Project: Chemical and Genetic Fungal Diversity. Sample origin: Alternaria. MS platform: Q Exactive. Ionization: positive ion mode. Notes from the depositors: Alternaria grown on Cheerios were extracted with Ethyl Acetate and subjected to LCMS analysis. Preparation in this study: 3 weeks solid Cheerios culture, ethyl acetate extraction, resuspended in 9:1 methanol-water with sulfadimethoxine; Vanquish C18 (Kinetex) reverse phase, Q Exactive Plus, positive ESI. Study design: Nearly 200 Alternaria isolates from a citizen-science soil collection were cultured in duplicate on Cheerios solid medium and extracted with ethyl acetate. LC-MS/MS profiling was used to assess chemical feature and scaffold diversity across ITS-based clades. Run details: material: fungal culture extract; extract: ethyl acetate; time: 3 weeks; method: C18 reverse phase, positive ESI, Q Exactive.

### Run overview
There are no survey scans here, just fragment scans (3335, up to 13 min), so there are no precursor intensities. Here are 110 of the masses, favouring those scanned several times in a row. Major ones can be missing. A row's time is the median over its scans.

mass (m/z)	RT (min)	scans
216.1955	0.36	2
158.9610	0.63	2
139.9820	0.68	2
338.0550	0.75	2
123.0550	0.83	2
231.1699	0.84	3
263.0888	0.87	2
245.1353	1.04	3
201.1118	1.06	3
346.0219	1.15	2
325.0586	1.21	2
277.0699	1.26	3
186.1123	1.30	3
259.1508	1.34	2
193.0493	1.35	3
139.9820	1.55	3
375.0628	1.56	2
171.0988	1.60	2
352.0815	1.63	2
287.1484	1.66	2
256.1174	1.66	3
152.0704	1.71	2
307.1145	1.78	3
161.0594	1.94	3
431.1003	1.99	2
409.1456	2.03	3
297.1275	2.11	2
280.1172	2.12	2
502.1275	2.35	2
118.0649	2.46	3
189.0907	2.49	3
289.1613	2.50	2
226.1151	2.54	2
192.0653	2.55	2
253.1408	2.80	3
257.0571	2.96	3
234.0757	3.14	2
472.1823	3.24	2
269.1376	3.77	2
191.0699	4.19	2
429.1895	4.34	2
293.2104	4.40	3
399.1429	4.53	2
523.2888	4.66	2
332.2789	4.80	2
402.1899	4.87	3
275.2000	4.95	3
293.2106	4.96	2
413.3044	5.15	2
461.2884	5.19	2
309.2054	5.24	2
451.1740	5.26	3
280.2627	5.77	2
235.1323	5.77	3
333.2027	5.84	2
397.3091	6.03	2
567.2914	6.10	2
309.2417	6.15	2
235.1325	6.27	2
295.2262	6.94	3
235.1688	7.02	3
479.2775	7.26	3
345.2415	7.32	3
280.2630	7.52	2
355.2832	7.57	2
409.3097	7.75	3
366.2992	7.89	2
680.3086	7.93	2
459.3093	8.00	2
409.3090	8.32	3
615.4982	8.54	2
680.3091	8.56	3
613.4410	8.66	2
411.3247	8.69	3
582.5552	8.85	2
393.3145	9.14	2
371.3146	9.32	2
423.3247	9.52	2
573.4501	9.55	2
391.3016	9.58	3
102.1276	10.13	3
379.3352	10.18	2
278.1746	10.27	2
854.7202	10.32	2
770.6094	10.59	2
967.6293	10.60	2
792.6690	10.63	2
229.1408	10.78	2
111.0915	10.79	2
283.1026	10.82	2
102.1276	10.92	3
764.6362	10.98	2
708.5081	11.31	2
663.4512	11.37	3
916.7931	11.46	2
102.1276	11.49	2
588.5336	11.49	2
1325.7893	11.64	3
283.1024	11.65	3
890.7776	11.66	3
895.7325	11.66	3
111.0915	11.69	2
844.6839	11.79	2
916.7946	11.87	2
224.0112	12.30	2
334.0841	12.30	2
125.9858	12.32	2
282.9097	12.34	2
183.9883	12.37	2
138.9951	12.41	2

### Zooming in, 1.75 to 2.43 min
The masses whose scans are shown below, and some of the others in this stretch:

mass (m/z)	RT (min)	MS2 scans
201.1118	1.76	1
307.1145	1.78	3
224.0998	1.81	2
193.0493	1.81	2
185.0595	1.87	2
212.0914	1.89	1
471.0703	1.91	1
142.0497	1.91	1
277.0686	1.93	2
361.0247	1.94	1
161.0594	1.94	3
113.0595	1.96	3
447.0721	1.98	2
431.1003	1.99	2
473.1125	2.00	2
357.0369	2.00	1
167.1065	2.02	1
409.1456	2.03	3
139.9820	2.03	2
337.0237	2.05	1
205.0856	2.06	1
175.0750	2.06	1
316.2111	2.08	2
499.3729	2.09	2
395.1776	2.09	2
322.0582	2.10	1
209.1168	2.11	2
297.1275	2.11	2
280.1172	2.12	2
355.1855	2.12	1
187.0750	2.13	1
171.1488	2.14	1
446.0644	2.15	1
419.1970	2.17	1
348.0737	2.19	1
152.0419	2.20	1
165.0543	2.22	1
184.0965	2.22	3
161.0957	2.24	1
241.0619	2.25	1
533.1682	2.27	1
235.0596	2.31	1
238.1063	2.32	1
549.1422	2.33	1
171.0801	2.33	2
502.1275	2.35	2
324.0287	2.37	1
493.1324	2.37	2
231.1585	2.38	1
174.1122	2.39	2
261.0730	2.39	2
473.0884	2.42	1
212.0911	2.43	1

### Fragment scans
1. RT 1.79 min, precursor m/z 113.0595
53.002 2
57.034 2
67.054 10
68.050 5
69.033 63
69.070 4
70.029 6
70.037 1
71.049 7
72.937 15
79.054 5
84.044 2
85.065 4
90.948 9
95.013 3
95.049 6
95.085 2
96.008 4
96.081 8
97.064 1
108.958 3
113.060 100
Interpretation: Ion formula C6H9O2+; adduct and structure open.
Fragment ions: 67.054 C5H7+ loss of CH2O2; 69.033 C4H5O+ loss of C2H4O; 69.070 C5H9+ loss of CO2; 71.049 C4H7O+ loss of C2H2O; 85.065 C5H9O+ loss of CO; 95.049 C6H7O+ loss of H2O; 113.060 precursor
Structure candidates for C6H10O3 [M+H-H2O]+, most likely first: (Hydroxyethyl)methacrylate, C=C(C)C(=O)OCCO 0.14; none of these 0.86

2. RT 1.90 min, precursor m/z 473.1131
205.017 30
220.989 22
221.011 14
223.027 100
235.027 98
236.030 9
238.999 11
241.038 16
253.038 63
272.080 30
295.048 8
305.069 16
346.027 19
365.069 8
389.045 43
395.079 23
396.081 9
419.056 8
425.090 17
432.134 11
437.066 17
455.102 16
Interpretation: Reads as metal adduct ion.

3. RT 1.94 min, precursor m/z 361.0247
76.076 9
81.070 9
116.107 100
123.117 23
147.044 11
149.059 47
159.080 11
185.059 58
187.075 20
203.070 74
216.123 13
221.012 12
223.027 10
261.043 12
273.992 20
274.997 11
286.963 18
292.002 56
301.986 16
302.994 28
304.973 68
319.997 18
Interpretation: Small ions: 123.117 C9H15+, 116.107 C6H14NO+, 81.070 C6H9+, 76.076 C3H10NO+.

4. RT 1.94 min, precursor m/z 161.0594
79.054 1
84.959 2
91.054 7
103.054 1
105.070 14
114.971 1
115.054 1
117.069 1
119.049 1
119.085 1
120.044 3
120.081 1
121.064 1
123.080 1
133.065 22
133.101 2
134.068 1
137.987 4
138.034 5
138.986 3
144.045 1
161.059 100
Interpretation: Ion formula C10H9O2+; adduct and structure open.
Fragment ions: 79.054 C6H7+ loss of C4H2O2; 91.054 C7H7+ loss of C3H2O2; 103.054 C8H7+ loss of C2H2O2; 105.070 C8H9+ loss of C2O2; 115.054 C9H7+ loss of CH2O2; 117.069 C9H9+ loss of CO2; 119.049 C8H7O+ loss of C2H2O; 133.065 C9H9O+ loss of CO; 161.059 precursor

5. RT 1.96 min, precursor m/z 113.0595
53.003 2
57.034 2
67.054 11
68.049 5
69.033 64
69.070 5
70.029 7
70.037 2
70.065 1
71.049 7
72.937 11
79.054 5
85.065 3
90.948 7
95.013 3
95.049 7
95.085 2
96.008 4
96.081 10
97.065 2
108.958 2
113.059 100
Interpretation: Ion formula C6H9O2+; adduct and structure open.
Fragment ions: 67.054 C5H7+ loss of CH2O2; 69.033 C4H5O+ loss of C2H4O; 69.070 C5H9+ loss of CO2; 71.049 C4H7O+ loss of C2H2O; 85.065 C5H9O+ loss of CO; 95.049 C6H7O+ loss of H2O; 113.059 precursor
Structure candidates for C6H10O3 [M+H-H2O]+, most likely first: (Hydroxyethyl)methacrylate, C=C(C)C(=O)OCCO 0.14; none of these 0.86

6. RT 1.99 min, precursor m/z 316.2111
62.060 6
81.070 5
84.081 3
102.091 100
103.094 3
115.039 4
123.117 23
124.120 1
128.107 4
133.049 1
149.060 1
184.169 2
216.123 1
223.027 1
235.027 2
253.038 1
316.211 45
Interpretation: Likely formula C16H29NO5 ([M+H]+, ion C16H30NO5+).
Fragment ions: 62.060 C2H8NO+; 81.070 C6H9+; 102.091 C5H12NO+; 123.117 C9H15+; 128.107 C7H14NO+; 316.211 precursor
Structure candidates for C16H29NO5 [M+H]+, most likely first: COC(=O)CCC(=O)OCCN1C(C)(C)CC(O)CC1(C)C 0.11; CC1(C)CC(OC(=O)CCCC(=O)O)CC(C)(C)N1CCO (in silico) 0.03; COC(=O)CCC(=O)OC1CC(C)(C)N(CCO)C(C)(C)C1 (in silico) 0.03; none of these 0.83

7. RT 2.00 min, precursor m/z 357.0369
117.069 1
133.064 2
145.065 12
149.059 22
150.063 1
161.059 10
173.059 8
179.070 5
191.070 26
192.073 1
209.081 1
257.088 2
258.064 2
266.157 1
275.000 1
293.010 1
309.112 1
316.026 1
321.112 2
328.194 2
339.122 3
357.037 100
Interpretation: Tentative composition C13H16Cl2N2NaO4+. This ion alone may not settle the call.
Fragment ions: 117.069 C9H9+; 133.064 C9H9O+; 145.065 C10H9O+; 149.059 C9H9O2+; 161.059 C10H9O2+; 173.059 C11H9O2+; 179.070 C10H11O3+; 191.070 C11H11O3+; 257.088 C12H14N2NaO3+ loss of CH2Cl2O; 258.064 C13H14ClNNaO+ loss of H2ClNO3; 357.037 precursor

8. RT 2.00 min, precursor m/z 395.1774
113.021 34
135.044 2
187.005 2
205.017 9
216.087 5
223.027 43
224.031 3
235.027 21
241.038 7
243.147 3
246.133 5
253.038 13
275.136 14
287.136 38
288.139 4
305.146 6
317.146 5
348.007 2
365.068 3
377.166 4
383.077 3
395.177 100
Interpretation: Ion formula C17H28N2NaO7+; adduct and structure open. This ion alone may not settle the call.
Fragment ions: 113.021 C3H6NaO3+; 216.087 C9H14NO5+; 243.147 C13H20N2NaO+; 246.133 C11H20NO5+; 275.136 C13H20N2NaO3+; 287.136 C14H20N2NaO3+; 305.146 C14H22N2NaO4+ loss of C3H6O3; 317.146 C15H22N2NaO4+ loss of C2H6O3; 395.177 precursor

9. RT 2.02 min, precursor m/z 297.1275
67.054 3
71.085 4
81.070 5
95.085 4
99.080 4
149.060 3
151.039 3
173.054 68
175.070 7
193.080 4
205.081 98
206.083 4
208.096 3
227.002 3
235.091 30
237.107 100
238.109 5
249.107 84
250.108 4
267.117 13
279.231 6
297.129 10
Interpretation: Tentative composition C9H18N6NaO4+.
Fragment ions: 205.081 C6H10N6NaO+ loss of C3H8O3; 235.091 C7H12N6NaO2+ loss of C2H6O2; 237.107 C7H14N6NaO2+ loss of C2H4O2; 249.107 C8H14N6NaO2+ loss of CH4O2; 267.117 C8H16N6NaO3+ loss of CH2O; 297.129 precursor
Structure candidates for C9H18N6O4 [M+Na]+, most likely first: COCNc1nc(NCOC)nc(N(CO)CO)n1 0.08; COCN(COC)c1nc(N)nc(N(CO)CO)n1 0.07; COCN(CO)c1nc(N)nc(N(CO)COC)n1 (in silico) 0.07; none of these 0.78

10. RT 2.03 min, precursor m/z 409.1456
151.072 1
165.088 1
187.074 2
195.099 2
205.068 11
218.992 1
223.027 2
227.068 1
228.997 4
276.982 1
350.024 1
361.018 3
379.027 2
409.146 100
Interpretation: Tentative composition C18H26NaO9+.
Fragment ions: 151.072 C7H12NaO2+; 165.088 C8H14NaO2+; 187.074 C12H11O2+; 195.099 C9H16NaO3+; 205.068 C6H14NaO6+; 227.068 C12H12NaO3+; 228.997 C8H5O8+; 409.146 precursor

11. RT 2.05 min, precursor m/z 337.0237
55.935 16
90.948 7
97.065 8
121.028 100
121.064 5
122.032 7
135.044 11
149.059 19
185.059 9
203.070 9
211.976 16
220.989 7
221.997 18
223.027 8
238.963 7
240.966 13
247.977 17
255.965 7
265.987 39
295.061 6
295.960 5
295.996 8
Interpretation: Probably not a sample metabolite as such: calcium adduct ion, CaC10H16NO7Cl+.

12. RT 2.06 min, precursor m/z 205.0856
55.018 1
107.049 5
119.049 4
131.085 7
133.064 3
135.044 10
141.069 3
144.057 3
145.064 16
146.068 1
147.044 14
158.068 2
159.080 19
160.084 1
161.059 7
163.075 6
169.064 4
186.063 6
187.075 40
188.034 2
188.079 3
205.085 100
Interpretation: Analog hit: 8-hydroxy-3-(4-oxopentyl)-3,4-dihydroisochromen-1-one | CC(=O)CCCC1Cc2cccc(O)c2C(=O)O1 | [M+H-H2O]+ | delta -26.0157 | -C2H2. Ion formula C12H13O3+. The link is tentative.
Fragment ions: 55.018 C3H3O+; 107.049 C7H7O+ loss of C5H6O2; 119.049 C8H7O+ loss of C4H6O2; 131.085 C10H11+ loss of C2H2O3; 133.064 C9H9O+ loss of C3H4O2; 135.044 C8H7O2+ loss of C4H6O; 141.069 C11H9+ loss of CH2O2 + H2O; 145.064 C10H9O+ loss of C2H4O2; 147.044 C9H7O2+ loss of C3H6O; 159.080 C11H11O+ loss of CH2O2; 161.059 C10H9O2+ loss of C2H4O; 163.075 C10H11O2+ loss of C2H2O; 169.064 C12H9O+ loss of 2 H2O; 187.075 C12H11O2+ loss of H2O; 205.085 precursor

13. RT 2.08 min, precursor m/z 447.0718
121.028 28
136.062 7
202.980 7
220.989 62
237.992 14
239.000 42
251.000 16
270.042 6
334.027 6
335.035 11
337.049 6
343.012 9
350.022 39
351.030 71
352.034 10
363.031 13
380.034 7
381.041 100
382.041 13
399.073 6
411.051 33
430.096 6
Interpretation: Neutral losses: 2 H2O to 411.051. Small ions: 136.062 C5H6N5+.

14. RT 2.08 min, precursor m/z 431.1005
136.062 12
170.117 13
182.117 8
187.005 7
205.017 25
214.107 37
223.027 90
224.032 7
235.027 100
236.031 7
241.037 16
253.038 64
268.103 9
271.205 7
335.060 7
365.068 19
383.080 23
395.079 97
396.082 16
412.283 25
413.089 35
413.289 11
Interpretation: Neutral losses: H2O to 413.089, 2 H2O to 395.079. Small ions: 170.117 C9H16NO2+, 136.062 C5H6N5+.

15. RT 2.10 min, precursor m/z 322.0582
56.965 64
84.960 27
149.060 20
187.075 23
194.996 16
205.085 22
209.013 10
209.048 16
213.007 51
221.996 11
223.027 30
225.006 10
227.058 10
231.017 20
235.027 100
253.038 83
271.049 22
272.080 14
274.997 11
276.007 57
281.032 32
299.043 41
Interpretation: Probably not a sample metabolite as such: calcium adduct ion, CaC13H16NO6+.

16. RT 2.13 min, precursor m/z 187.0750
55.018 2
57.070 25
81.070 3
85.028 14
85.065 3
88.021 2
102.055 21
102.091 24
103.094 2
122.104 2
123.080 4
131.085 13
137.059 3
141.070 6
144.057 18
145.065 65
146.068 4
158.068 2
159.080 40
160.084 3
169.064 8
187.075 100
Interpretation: Tentative composition C12H11O2+.
Fragment ions: 85.028 C4H5O2+; 131.085 C10H11+ loss of C2O2; 141.070 C11H9+ loss of CH2O2; 144.057 C10H8O+•; 145.065 C10H9O+ loss of C2H2O; 159.080 C11H11O+ loss of CO; 169.064 C12H9O+ loss of H2O; 187.075 precursor

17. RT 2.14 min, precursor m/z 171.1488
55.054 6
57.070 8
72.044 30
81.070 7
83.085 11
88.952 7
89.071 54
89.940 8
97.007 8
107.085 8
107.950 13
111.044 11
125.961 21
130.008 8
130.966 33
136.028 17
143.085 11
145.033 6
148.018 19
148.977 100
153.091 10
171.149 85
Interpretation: Tentative composition C9H19N2O+.

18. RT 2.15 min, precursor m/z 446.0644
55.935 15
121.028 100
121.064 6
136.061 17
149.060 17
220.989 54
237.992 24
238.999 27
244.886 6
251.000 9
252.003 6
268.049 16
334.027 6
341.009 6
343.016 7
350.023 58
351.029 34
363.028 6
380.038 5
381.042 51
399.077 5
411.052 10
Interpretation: Candidate ion formulas, none certain: C19H16N3O8S+ 0.66. If right, neutral C19H15N3O8S, [M+H]+. If C19H16N3O8S+: fragment formulas: 380.038 C19H10NO8+, 363.028 C15H11N2O7S+, 251.000 C11H7O5S+, 149.060 C9H9O2+, 121.064 C8H9O+, 121.028 C7H5O2+.

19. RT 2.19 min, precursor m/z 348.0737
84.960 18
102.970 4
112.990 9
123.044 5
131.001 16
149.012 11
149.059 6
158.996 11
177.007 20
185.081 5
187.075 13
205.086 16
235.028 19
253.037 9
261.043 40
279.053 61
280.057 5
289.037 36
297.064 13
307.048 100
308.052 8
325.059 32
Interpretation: Tentative composition C16H15ClN3O4+.
Fragment ions: 112.990 C4H2ClN2+; 123.044 C7H7O2+; 131.001 C4H4ClN2O+; 149.012 C4H6ClN2O2+; 149.059 C9H9O2+; 158.996 C5H4ClN2O2+; 177.007 C5H6ClN2O3+; 187.075 C12H11O2+; 205.086 C12H13O3+; 253.037 C11H10ClN2O3+ loss of C5H5NO; 261.043 C13H10ClN2O2+ loss of C3H5NO2; 279.053 C13H12ClN2O3+ loss of C3H3NO; 289.037 C14H10ClN2O3+ loss of C2H5NO; 307.048 C14H12ClN2O4+ loss of C2H3N

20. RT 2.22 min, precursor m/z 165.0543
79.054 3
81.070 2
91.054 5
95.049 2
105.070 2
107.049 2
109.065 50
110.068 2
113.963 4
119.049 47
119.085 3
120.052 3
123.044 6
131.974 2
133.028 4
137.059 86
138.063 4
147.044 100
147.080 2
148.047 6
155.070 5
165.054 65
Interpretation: Level 3: related to the [M+H-H2O]+ ion of Caffeic acid, O=C(O)C=Cc1ccc(O)c(O)c1, with +H2 (+2.0157 Da). That gives C9H9O3+. Likely change: two more hydrogens (a reduced form). The formula is firmer than the structure.
Fragment ions: 79.054 C6H7+ loss of C3H2O3; 81.070 C6H9+ loss of C3O3; 91.054 C7H7+ loss of C2H2O3; 95.049 C6H7O+ loss of C3H2O2; 107.049 C7H7O+ loss of C2H2O2; 109.065 C7H9O+ loss of C2O2; 119.049 C8H7O+ loss of CH2O2; 137.059 C8H9O2+ loss of CO; 147.044 C9H7O2+ loss of H2O; 165.054 precursor

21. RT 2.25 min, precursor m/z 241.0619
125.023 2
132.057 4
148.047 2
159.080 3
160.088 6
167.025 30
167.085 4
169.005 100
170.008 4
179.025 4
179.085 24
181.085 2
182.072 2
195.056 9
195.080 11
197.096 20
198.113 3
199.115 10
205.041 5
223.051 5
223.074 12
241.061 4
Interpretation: Ion formula C12H14ClO3+; adduct and structure open.
Fragment ions: 167.025 C9H8ClO+ loss of C3H6O2; 169.005 C8H6ClO2+ loss of C4H8O; 195.056 C11H12ClO+ loss of CH2O2; 205.041 C12H10ClO+ loss of 2 H2O; 223.051 C12H12ClO2+ loss of H2O; 241.061 precursor

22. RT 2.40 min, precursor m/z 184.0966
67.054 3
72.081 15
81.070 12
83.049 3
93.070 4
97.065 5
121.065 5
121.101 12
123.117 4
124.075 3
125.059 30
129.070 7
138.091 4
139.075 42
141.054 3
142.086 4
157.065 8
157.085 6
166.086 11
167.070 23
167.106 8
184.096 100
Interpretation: Likely formula C9H13NO3 ([M+H]+, ion C9H14NO3+).
Fragment ions: 67.054 C5H7+; 72.081 C4H10N+; 81.070 C6H9+; 83.049 C5H7O+; 93.070 C7H9+ loss of C2H5NO3; 97.065 C6H9O+ loss of C3H5NO2; 121.065 C8H9O+ loss of CH5NO2; 124.075 C7H10NO+ loss of C2H4O2; 125.059 C7H9O2+ loss of C2H5NO; 138.091 C8H12NO+ loss of CH2O2; 139.075 C8H11O2+ loss of CH3NO; 141.054 C7H9O3+ loss of C2H5N; 142.086 C7H12NO2+ loss of C2H2O; 157.085 C8H13O3+ loss of HCN; 166.086 C9H12NO2+ loss of H2O; 167.070 C9H11O3+ loss of NH3; 184.096 precursor
Structure candidates for C9H13NO3 [M+H]+, most likely first: 3-Aipta, CC(=O)C1=C(O)C(C(C)C)NC1=O 0.19; none of these 0.81

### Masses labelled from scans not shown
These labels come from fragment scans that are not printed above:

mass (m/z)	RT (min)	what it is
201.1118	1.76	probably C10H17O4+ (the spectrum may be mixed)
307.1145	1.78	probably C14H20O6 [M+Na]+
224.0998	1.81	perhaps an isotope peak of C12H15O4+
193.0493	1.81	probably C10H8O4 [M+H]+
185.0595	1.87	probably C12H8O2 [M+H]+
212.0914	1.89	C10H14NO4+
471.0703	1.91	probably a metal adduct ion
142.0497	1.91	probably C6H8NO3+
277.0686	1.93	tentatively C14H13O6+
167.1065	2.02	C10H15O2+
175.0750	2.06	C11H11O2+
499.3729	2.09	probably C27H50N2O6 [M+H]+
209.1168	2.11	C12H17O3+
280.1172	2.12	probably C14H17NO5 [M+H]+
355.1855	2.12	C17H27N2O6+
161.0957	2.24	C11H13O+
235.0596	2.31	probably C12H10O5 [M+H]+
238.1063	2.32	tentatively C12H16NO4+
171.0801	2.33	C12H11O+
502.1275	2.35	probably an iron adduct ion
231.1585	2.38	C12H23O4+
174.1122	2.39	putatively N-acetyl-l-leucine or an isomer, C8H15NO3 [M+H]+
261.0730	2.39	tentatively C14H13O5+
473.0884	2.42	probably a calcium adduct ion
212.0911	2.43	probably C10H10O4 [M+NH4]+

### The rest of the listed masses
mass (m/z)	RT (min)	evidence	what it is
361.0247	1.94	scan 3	unlabelled
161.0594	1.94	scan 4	C10H9O2+
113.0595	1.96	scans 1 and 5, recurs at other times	C6H9O2+ (perhaps background, or a peak's tail)
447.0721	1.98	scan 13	unlabelled
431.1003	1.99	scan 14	unlabelled
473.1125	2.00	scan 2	probably a metal adduct ion
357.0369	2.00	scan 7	tentatively C13H16Cl2N2NaO4+
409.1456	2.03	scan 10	tentatively C18H26NaO9+
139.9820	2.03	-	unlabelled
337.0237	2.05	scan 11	probably a calcium adduct ion
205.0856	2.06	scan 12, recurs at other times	C12H13O3+ (perhaps background, or a peak's tail)
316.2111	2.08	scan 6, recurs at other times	probably C16H29NO5 [M+H]+ (perhaps background, or a peak's tail)
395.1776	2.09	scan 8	probably C17H28N2NaO7+
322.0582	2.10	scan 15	probably a calcium adduct ion
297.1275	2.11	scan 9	tentatively C9H18N6NaO4+
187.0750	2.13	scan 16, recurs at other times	tentatively C12H11O2+ (perhaps background, or a peak's tail)
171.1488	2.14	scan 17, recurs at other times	tentatively C9H19N2O+ (perhaps background, or a peak's tail)
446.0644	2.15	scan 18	unlabelled
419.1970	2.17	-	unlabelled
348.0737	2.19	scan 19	tentatively C16H15ClN3O4+
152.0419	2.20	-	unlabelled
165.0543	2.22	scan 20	C9H9O3+
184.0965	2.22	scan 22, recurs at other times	probably C9H13NO3 [M+H]+ (perhaps background, or a peak's tail)
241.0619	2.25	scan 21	C12H14ClO3+
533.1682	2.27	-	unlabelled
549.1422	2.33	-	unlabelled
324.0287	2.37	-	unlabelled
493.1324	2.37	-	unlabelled